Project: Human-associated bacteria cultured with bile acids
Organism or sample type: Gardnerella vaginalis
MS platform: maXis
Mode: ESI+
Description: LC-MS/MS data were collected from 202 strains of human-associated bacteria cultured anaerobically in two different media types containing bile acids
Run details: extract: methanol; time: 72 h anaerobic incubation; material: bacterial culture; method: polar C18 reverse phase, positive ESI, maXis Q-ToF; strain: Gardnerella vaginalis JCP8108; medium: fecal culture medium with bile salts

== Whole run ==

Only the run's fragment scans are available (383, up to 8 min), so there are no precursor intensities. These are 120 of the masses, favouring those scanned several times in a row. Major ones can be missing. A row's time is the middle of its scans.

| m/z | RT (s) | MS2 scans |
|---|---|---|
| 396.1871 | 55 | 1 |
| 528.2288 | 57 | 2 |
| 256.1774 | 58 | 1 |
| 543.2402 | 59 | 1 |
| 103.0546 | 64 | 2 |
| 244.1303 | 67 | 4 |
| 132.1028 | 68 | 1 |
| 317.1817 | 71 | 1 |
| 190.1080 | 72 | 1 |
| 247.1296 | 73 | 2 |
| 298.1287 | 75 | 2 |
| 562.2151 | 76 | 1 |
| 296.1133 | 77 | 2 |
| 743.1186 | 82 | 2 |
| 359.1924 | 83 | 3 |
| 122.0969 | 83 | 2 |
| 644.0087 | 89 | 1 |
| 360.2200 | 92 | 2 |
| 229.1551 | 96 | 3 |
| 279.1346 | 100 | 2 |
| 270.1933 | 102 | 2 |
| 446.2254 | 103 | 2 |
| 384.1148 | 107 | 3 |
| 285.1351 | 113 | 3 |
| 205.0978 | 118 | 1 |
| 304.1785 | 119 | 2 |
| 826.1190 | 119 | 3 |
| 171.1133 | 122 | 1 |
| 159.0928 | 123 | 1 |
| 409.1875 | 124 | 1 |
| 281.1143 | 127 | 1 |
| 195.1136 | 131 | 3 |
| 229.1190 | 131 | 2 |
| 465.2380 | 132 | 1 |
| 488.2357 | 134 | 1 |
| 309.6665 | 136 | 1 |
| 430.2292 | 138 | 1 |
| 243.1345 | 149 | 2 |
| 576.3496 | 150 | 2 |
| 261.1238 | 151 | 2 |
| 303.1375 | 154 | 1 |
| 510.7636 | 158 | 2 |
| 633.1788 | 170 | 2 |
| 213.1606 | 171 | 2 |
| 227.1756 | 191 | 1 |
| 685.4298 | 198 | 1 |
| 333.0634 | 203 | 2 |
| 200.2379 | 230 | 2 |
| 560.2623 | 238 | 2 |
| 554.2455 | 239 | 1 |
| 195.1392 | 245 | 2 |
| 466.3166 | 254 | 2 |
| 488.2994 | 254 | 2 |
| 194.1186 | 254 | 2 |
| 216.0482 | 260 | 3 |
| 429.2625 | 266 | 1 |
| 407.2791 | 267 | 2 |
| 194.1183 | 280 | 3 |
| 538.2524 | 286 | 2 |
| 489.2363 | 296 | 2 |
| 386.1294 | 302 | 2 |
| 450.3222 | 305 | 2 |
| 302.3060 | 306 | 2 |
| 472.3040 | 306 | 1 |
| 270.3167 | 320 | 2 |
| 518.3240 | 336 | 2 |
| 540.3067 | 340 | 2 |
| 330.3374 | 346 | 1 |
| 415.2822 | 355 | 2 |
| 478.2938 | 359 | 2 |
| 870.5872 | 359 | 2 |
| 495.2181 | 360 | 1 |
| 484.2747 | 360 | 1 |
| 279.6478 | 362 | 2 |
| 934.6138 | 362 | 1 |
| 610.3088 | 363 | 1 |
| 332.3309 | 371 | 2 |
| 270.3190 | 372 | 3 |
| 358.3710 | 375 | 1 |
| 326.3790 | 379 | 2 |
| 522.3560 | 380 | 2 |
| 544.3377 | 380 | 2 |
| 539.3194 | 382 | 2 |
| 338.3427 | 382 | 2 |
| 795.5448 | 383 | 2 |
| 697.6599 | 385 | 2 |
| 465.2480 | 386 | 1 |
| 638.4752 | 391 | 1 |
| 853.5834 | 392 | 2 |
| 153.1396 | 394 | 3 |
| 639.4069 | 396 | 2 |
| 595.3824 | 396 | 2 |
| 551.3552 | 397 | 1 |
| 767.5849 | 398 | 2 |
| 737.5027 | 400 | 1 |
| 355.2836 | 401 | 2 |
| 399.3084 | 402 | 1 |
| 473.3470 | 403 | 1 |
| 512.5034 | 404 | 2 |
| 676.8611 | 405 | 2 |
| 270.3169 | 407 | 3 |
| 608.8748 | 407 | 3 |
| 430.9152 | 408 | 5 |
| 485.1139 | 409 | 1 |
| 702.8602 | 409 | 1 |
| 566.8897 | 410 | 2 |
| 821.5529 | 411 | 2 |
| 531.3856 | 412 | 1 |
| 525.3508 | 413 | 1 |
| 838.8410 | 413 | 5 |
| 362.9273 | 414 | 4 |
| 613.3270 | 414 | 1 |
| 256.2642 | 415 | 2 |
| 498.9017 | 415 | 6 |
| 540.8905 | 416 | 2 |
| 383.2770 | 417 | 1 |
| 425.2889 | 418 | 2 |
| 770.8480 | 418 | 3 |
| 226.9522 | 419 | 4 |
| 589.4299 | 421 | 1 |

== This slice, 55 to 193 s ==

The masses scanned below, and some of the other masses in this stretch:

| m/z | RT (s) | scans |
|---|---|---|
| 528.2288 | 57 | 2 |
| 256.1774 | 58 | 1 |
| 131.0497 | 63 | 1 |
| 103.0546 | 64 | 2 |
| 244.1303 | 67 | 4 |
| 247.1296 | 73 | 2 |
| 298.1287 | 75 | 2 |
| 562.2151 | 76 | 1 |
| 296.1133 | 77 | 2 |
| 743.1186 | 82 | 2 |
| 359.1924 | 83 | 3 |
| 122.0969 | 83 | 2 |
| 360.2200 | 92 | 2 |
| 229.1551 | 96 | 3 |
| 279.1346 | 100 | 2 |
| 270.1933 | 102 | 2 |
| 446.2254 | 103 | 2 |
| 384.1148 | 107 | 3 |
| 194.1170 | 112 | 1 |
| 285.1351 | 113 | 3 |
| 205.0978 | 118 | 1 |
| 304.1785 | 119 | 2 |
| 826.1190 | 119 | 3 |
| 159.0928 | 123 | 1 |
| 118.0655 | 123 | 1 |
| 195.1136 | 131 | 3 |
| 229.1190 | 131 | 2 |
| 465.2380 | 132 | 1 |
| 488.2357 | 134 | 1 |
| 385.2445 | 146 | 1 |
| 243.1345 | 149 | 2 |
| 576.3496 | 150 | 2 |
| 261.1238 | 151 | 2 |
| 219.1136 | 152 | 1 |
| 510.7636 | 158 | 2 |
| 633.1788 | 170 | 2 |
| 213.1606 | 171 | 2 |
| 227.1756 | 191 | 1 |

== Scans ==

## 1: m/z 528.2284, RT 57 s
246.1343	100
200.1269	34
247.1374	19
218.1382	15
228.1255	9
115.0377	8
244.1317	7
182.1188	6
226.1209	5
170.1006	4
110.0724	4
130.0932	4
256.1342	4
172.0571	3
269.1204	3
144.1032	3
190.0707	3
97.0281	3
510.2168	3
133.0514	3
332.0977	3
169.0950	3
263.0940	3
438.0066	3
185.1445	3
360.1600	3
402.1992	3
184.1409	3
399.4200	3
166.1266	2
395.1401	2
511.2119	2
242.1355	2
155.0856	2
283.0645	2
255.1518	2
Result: Composition C21H38NO14+; not identified further.
Assigned peaks: 246.1343 = C11H20NO5+; 218.1382 = C10H20NO4+; 182.1188 = C10H16NO2+

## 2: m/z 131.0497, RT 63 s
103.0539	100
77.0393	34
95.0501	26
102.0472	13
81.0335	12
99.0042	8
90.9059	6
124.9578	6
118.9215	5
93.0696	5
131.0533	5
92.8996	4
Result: Composition C9H7O+; not identified further.
Assigned peaks: 103.0539 = C8H7+ loss of CO; 102.0472 = C8H6+•; 81.0335 = C5H5O+ loss of C4H2; 77.0393 = C6H5+ loss of C3H2O

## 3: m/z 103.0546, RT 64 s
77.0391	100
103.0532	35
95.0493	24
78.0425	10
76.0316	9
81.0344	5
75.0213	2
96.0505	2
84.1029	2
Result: Composition C8H7+; not identified further.
Assigned peaks: 77.0391 = C6H5+ loss of C2H2

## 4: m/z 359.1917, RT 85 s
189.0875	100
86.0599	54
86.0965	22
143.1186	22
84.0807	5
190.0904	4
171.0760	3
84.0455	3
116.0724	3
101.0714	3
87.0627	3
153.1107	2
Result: Likely formula C15H26N4O6 ([M+H]+, ion C15H27N4O6+). Likely class: Carboxylic acids and derivatives.
Assigned peaks: 189.0875 = C7H13N2O4+ loss of C8H14N2O2; 143.1186 = C7H15N2O+; 86.0965 = C5H12N+; 86.0599 = C4H8NO+; 84.0807 = C5H10N+
Chance of each structure for C15H26N4O6 [M+H]+: CC(C)CC(NC(=O)CN)C(=O)N1CC(O)CC1C(=O)NCC(=O)O (in silico) (0.10); CCC(C)C(NC(=O)CN)C(=O)N1CC(O)CC1C(=O)NCC(=O)O (in silico) (0.04); not listed (0.86)

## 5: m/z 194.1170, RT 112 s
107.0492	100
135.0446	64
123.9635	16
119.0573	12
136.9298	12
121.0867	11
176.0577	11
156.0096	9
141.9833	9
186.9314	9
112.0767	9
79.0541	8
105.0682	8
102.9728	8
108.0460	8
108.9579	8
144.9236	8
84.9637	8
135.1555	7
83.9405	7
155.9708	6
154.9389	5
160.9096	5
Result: Composition C11H16NO2+; not identified further.
Assigned peaks: 135.0446 = C8H7O2+ loss of C3H9N; 112.0767 = C6H10NO+ loss of C5H6O; 107.0492 = C7H7O+ loss of C4H9NO; 79.0541 = C6H7+ loss of C5H9NO2

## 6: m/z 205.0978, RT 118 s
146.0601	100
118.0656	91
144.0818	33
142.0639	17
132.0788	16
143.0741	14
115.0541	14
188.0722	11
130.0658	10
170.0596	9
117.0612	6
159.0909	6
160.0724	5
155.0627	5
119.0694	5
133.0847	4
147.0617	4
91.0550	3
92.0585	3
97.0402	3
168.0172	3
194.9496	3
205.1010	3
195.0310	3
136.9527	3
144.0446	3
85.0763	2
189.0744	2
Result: Neutral formula C11H12N2O2 ([M+H]+); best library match Tryptophan, SMILES NC(Cc1c[nH]c2ccccc12)C(=O)O. Compound class: Organoheterocyclic compounds > Indoles and derivatives.
Assigned peaks: 188.0722 = C11H10NO2+ loss of NH3; 170.0596 = C11H8NO+ loss of H2O + NH3; 159.0909 = C10H11N2+ tryptophan immonium; 146.0601 = C9H8NO+ loss of C2H5NO; 144.0818 = C10H10N+ loss of CH3NO2; 143.0741 = C10H9N+•; 130.0658 = C9H8N+ indolylmethyl (quinolinium); 118.0656 = C8H8N+ loss of C3H5NO2; 115.0541 = C9H7+ loss of C2H6N2O2; 91.0550 = C7H7+ loss of C4H6N2O2

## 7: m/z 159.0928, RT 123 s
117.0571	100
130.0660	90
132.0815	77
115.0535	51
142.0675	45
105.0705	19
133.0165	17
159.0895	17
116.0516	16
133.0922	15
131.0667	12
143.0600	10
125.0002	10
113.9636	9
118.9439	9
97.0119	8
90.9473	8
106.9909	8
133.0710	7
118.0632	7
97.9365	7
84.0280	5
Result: Likely formula C10H10N2 ([M+H]+, ion C10H11N2+). Likely class: Indoles and derivatives.
Assigned peaks: 143.0600 = C9H7N2+ loss of CH4; 132.0815 = C9H10N+ loss of HCN; 130.0660 = C9H8N+ loss of CH3N; 117.0571 = C8H7N+•; 115.0535 = C9H7+ loss of CH4N2; 105.0705 = C8H9+ loss of C2H2N2
Chance of each structure for C10H10N2 [M+H]+: 1,2,3,4-tetrahydropyrrolo[2,3-b]indole, c1ccc2c3c([nH]c2c1)NCC3 (0.39); 3-(aziridin-2-yl)-1H-indole, c1ccc2c(C3CN3)c[nH]c2c1 (0.10); 2-(1H-indol-3-yl)ethanimine, N=CCc1c[nH]c2ccccc12 (0.06); not listed (0.45)

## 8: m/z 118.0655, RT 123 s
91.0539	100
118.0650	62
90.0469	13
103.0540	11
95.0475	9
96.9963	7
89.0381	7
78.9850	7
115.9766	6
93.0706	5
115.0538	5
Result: Composition C8H8N+; not identified further.
Assigned peaks: 118.0650 = C8H8N+ (precursor); 91.0539 = C7H7+ loss of HCN; 90.0469 = C7H6+•; 89.0381 = C7H5+ loss of CH3N

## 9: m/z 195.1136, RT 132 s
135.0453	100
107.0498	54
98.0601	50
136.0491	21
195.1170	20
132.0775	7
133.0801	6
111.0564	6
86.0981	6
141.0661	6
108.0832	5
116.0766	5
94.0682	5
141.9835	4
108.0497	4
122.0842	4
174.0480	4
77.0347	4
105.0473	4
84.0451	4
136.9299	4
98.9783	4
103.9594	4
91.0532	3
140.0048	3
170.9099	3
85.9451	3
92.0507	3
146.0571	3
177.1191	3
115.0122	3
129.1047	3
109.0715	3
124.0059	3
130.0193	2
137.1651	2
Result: Composition C10H15N2O2+; not identified further.
Assigned peaks: 141.0661 = C6H9N2O2+ loss of C4H6; 135.0453 = C8H7O2+ loss of C2H8N2; 111.0564 = C5H7N2O+ loss of C5H8O; 107.0498 = C7H7O+ loss of C3H8N2O; 98.0601 = C5H8NO+ loss of C5H7NO

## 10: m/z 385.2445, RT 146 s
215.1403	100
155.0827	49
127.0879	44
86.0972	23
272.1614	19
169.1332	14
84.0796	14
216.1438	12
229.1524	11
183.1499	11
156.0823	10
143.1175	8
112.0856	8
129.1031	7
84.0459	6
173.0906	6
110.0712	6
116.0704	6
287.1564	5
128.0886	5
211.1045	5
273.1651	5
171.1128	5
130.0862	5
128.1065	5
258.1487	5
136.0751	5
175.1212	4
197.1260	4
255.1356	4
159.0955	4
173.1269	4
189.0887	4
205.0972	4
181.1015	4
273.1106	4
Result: Likely formula C18H32N4O5 ([M+H]+, ion C18H33N4O5+). Likely class: Polypeptides.
Assigned peaks: 272.1614 = C12H22N3O4+ loss of C6H11NO; 258.1487 = C16H20NO2+; 255.1356 = C12H19N2O4+ loss of C6H14N2O; 215.1403 = C10H19N2O3+ loss of C8H14N2O2; 211.1045 = C5H15N4O5+ loss of C13H18; 197.1260 = C5H17N4O4+ loss of C13H16O; 183.1499 = C10H19N2O+; 171.1128 = C8H15N2O2+; 169.1332 = C9H17N2O+; 156.0823 = C11H10N+; 155.0827 = C7H11N2O2+; 143.1175 = C7H15N2O+; 136.0751 = C8H10NO+; 130.0862 = C6H12NO2+; 129.1031 = C6H13N2O+; 128.1065 = C7H14NO+; 127.0879 = C6H11N2O+; 116.0704 = C5H10NO2+; 110.0712 = C5H8N3+; 86.0972 = C5H12N+
Chance of each structure for C18H32N4O5 [M+H]+: CC(C)CC(N)C(=O)NCC(=O)N1CCCC1C(=O)NC(C(=O)O)C(C)C (in silico) (0.09); CCC(C)C(N)C(=O)NCC(=O)N1CCCC1C(=O)NC(C(=O)O)C(C)C (in silico) (0.06); not listed (0.85)

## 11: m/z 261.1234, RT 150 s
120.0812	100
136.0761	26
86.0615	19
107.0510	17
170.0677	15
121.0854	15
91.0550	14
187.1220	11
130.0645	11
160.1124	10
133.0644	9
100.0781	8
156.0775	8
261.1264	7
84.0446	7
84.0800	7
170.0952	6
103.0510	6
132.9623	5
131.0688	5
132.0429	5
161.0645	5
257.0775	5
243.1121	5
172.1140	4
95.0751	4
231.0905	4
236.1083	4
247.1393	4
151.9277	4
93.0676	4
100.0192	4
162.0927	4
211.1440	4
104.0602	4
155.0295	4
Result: Composition C14H17N2O3+; not identified further. Likely class: Carboxylic acids and derivatives.
Assigned peaks: 261.1264 = C14H17N2O3+ (precursor); 243.1121 = C14H15N2O2+ loss of H2O; 160.1124 = C11H14N+ loss of C3H3NO3; 136.0761 = C8H10NO+ loss of C6H7NO2; 133.0644 = C9H9O+ loss of C5H8N2O2; 130.0645 = C9H8N+ loss of C5H9NO3; 120.0812 = C8H10N+ loss of C6H7NO3; 103.0510 = C3H7N2O2+ loss of C11H10O; 91.0550 = C7H7+ loss of C7H10N2O3; 84.0800 = C5H10N+ loss of C9H7NO3; 84.0446 = C4H6NO+ loss of C10H11NO2

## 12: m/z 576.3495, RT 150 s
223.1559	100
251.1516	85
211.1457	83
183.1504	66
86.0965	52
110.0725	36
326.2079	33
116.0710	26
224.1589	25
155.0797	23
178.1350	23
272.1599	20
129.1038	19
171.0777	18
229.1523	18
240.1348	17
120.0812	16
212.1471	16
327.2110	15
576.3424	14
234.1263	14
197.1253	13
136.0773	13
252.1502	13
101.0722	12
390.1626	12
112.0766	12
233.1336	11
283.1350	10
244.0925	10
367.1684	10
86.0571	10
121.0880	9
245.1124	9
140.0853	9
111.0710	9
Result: Likely formula C28H45N7O6 ([M+H]+, ion C28H46N7O6+). Likely class: Polypeptides.
Assigned peaks: 252.1502 = C16H18N3+; 251.1516 = C12H19N4O2+; 244.0925 = C9H14N3O5+; 240.1348 = C11H18N3O3+; 234.1263 = C14H18O3+•; 233.1336 = C18H17+; 211.1457 = C11H19N2O2+; 197.1253 = C5H17N4O4+; 183.1504 = C10H19N2O+; 178.1350 = C10H16N3+; 171.0777 = C7H11N2O3+; 155.0797 = C5H9N5O+•; 120.0812 = C8H10N+; 116.0710 = C5H10NO2+; 110.0725 = C5H8N3+; 101.0722 = C4H9N2O+; 86.0965 = C5H12N+
Chance of each structure for C28H45N7O6 [M+H]+: CC(C)CC(NC(=O)C1CCCN1C(=O)C(CC(C)C)NC(=O)C(N)Cc1cnc[nH]1)C(=O)N1CCCC1C(=O)O (0.05); CCC(C)C(NC(=O)C1CCCN1C(=O)C(NC(=O)C(N)Cc1cnc[nH]1)C(C)CC)C(=O)N1CCCC1C(=O)O (in silico) (0.04); CC(C)CC(N)C(=O)NC(Cc1cnc[nH]1)C(=O)N1CCCC1C(=O)NC(CC(C)C)C(=O)N1CCCC1C(=O)O (in silico) (0.03); not listed (0.88)

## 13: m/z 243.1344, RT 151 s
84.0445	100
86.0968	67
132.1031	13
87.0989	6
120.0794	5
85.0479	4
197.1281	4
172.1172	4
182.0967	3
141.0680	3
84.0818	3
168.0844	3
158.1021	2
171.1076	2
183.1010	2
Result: Composition C11H19N2O4+; not identified further. Likely class: Carboxylic acids and derivatives.
Assigned peaks: 132.1031 = C6H14NO2+ loss of C5H5NO2; 86.0968 = C5H12N+ loss of C6H7NO4; 84.0445 = C4H6NO+ loss of C7H13NO3
Chance of each structure for C11H18N2O4 [M+H]+: Pyroglutamylleucine, CC(C)CC(NC(=O)C1CCC(=O)N1)C(=O)O (0.23); PyroglutamylIsoleucine, CCC(C)C(NC(=O)C1CCC(=O)N1)C(=O)O (0.07); not listed (0.70)

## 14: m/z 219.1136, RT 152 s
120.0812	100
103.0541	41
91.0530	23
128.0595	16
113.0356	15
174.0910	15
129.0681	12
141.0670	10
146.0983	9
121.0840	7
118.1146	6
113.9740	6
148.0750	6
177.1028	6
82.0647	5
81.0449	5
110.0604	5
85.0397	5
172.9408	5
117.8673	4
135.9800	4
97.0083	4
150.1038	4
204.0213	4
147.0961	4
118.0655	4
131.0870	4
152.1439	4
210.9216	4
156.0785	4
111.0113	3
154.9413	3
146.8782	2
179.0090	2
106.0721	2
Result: Likely formula C12H14N2O2 ([M+H]+, ion C12H15N2O2+). Likely class: Carboxylic acids and derivatives.
Assigned peaks: 177.1028 = C10H13N2O+ loss of C2H2O; 174.0910 = C11H12NO+ loss of CH3NO; 148.0750 = C9H10NO+ loss of C3H5NO; 141.0670 = C6H9N2O2+ loss of C6H6; 120.0812 = C8H10N+ loss of C4H5NO2; 113.0356 = C4H5N2O2+ loss of C8H10; 110.0604 = C6H8NO+ loss of C6H7NO; 103.0541 = C8H7+ loss of C4H8N2O2; 85.0397 = C3H5N2O+ loss of C9H10O; 82.0647 = C5H8N+ loss of C7H7NO2; 81.0449 = C4H5N2+ loss of C8H10O2
Chance of each structure for C12H14N2O2 [M+H]+: Cyclo(L-Phe-Ala), CC1NC(=O)C(Cc2ccccc2)NC1=O (0.45); not listed (0.55)

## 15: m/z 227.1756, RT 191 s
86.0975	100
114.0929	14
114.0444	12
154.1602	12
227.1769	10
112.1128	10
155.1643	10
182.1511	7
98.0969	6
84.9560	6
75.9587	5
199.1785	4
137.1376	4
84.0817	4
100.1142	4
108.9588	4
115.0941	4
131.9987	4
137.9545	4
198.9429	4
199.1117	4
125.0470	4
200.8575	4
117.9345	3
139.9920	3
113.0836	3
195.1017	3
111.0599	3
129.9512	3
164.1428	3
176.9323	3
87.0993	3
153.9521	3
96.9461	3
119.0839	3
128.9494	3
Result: Composition C12H23N2O2+; not identified further. Likely class: Carboxylic acids and derivatives.
Assigned peaks: 227.1769 = C12H23N2O2+ (precursor); 154.1602 = C10H20N+ loss of C2H3NO2; 112.1128 = C7H14N+ loss of C5H9NO2; 98.0969 = C6H12N+ loss of C6H11NO2; 86.0975 = C5H12N+ loss of C7H11NO2; 84.0817 = C5H10N+ loss of C7H13NO2
Chance of each structure: Leucylleucine, CC(C)CC(N)C(=O)NC(CC(C)C)C(=O)O as [M+H-H2O]+ (0.26); Cyclo(L-leucyl-leucyl), CC(C)CC1NC(=O)C(CC(C)C)NC1=O as [M+H]+ (0.09); Cyclo-(Leu-Ile), CCC(C)C1N=C(O)C(CC(C)C)N=C1O as [M+H]+ (0.08); not listed (0.57)

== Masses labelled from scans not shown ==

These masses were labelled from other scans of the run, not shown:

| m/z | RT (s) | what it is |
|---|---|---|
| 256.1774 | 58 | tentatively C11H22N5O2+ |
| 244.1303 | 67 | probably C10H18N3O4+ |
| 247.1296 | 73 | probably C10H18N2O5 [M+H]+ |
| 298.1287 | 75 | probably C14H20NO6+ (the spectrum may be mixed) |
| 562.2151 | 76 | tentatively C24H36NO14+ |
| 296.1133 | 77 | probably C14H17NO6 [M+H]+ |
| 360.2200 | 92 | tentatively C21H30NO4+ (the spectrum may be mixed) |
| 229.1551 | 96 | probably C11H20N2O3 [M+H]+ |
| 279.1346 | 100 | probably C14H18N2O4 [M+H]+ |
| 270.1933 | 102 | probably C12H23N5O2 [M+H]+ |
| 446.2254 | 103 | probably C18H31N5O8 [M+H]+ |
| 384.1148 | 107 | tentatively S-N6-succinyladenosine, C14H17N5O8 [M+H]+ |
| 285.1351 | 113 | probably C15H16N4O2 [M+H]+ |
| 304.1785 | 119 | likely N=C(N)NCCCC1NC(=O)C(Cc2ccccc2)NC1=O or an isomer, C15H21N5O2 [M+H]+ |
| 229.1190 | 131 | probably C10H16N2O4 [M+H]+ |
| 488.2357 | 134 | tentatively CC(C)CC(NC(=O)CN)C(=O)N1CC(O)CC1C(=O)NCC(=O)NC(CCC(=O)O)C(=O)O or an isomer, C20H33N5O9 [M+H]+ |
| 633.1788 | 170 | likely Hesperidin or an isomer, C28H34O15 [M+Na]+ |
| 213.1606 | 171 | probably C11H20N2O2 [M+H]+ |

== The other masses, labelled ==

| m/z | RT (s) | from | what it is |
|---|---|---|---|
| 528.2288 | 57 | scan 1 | C21H38NO14+ |
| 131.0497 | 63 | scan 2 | C9H7O+ |
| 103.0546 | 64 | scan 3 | C8H7+ |
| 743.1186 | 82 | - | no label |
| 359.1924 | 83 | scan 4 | probably C15H26N4O6 [M+H]+ |
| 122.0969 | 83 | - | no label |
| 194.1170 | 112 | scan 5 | C11H16NO2+ |
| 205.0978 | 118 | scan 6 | putatively Tryptophan, C11H12N2O2 [M+H]+ |
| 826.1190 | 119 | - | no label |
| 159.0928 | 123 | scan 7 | probably C10H10N2 [M+H]+ |
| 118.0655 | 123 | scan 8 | C8H8N+ |
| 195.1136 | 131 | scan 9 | C10H15N2O2+ |
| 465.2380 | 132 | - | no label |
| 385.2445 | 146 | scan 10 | probably C18H32N4O5 [M+H]+ |
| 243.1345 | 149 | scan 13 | C11H19N2O4+ |
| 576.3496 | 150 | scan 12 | probably C28H45N7O6 [M+H]+ |
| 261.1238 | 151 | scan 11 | C14H17N2O3+ |
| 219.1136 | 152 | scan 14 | probably C12H14N2O2 [M+H]+ |
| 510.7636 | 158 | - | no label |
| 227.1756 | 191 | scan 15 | C12H23N2O2+ |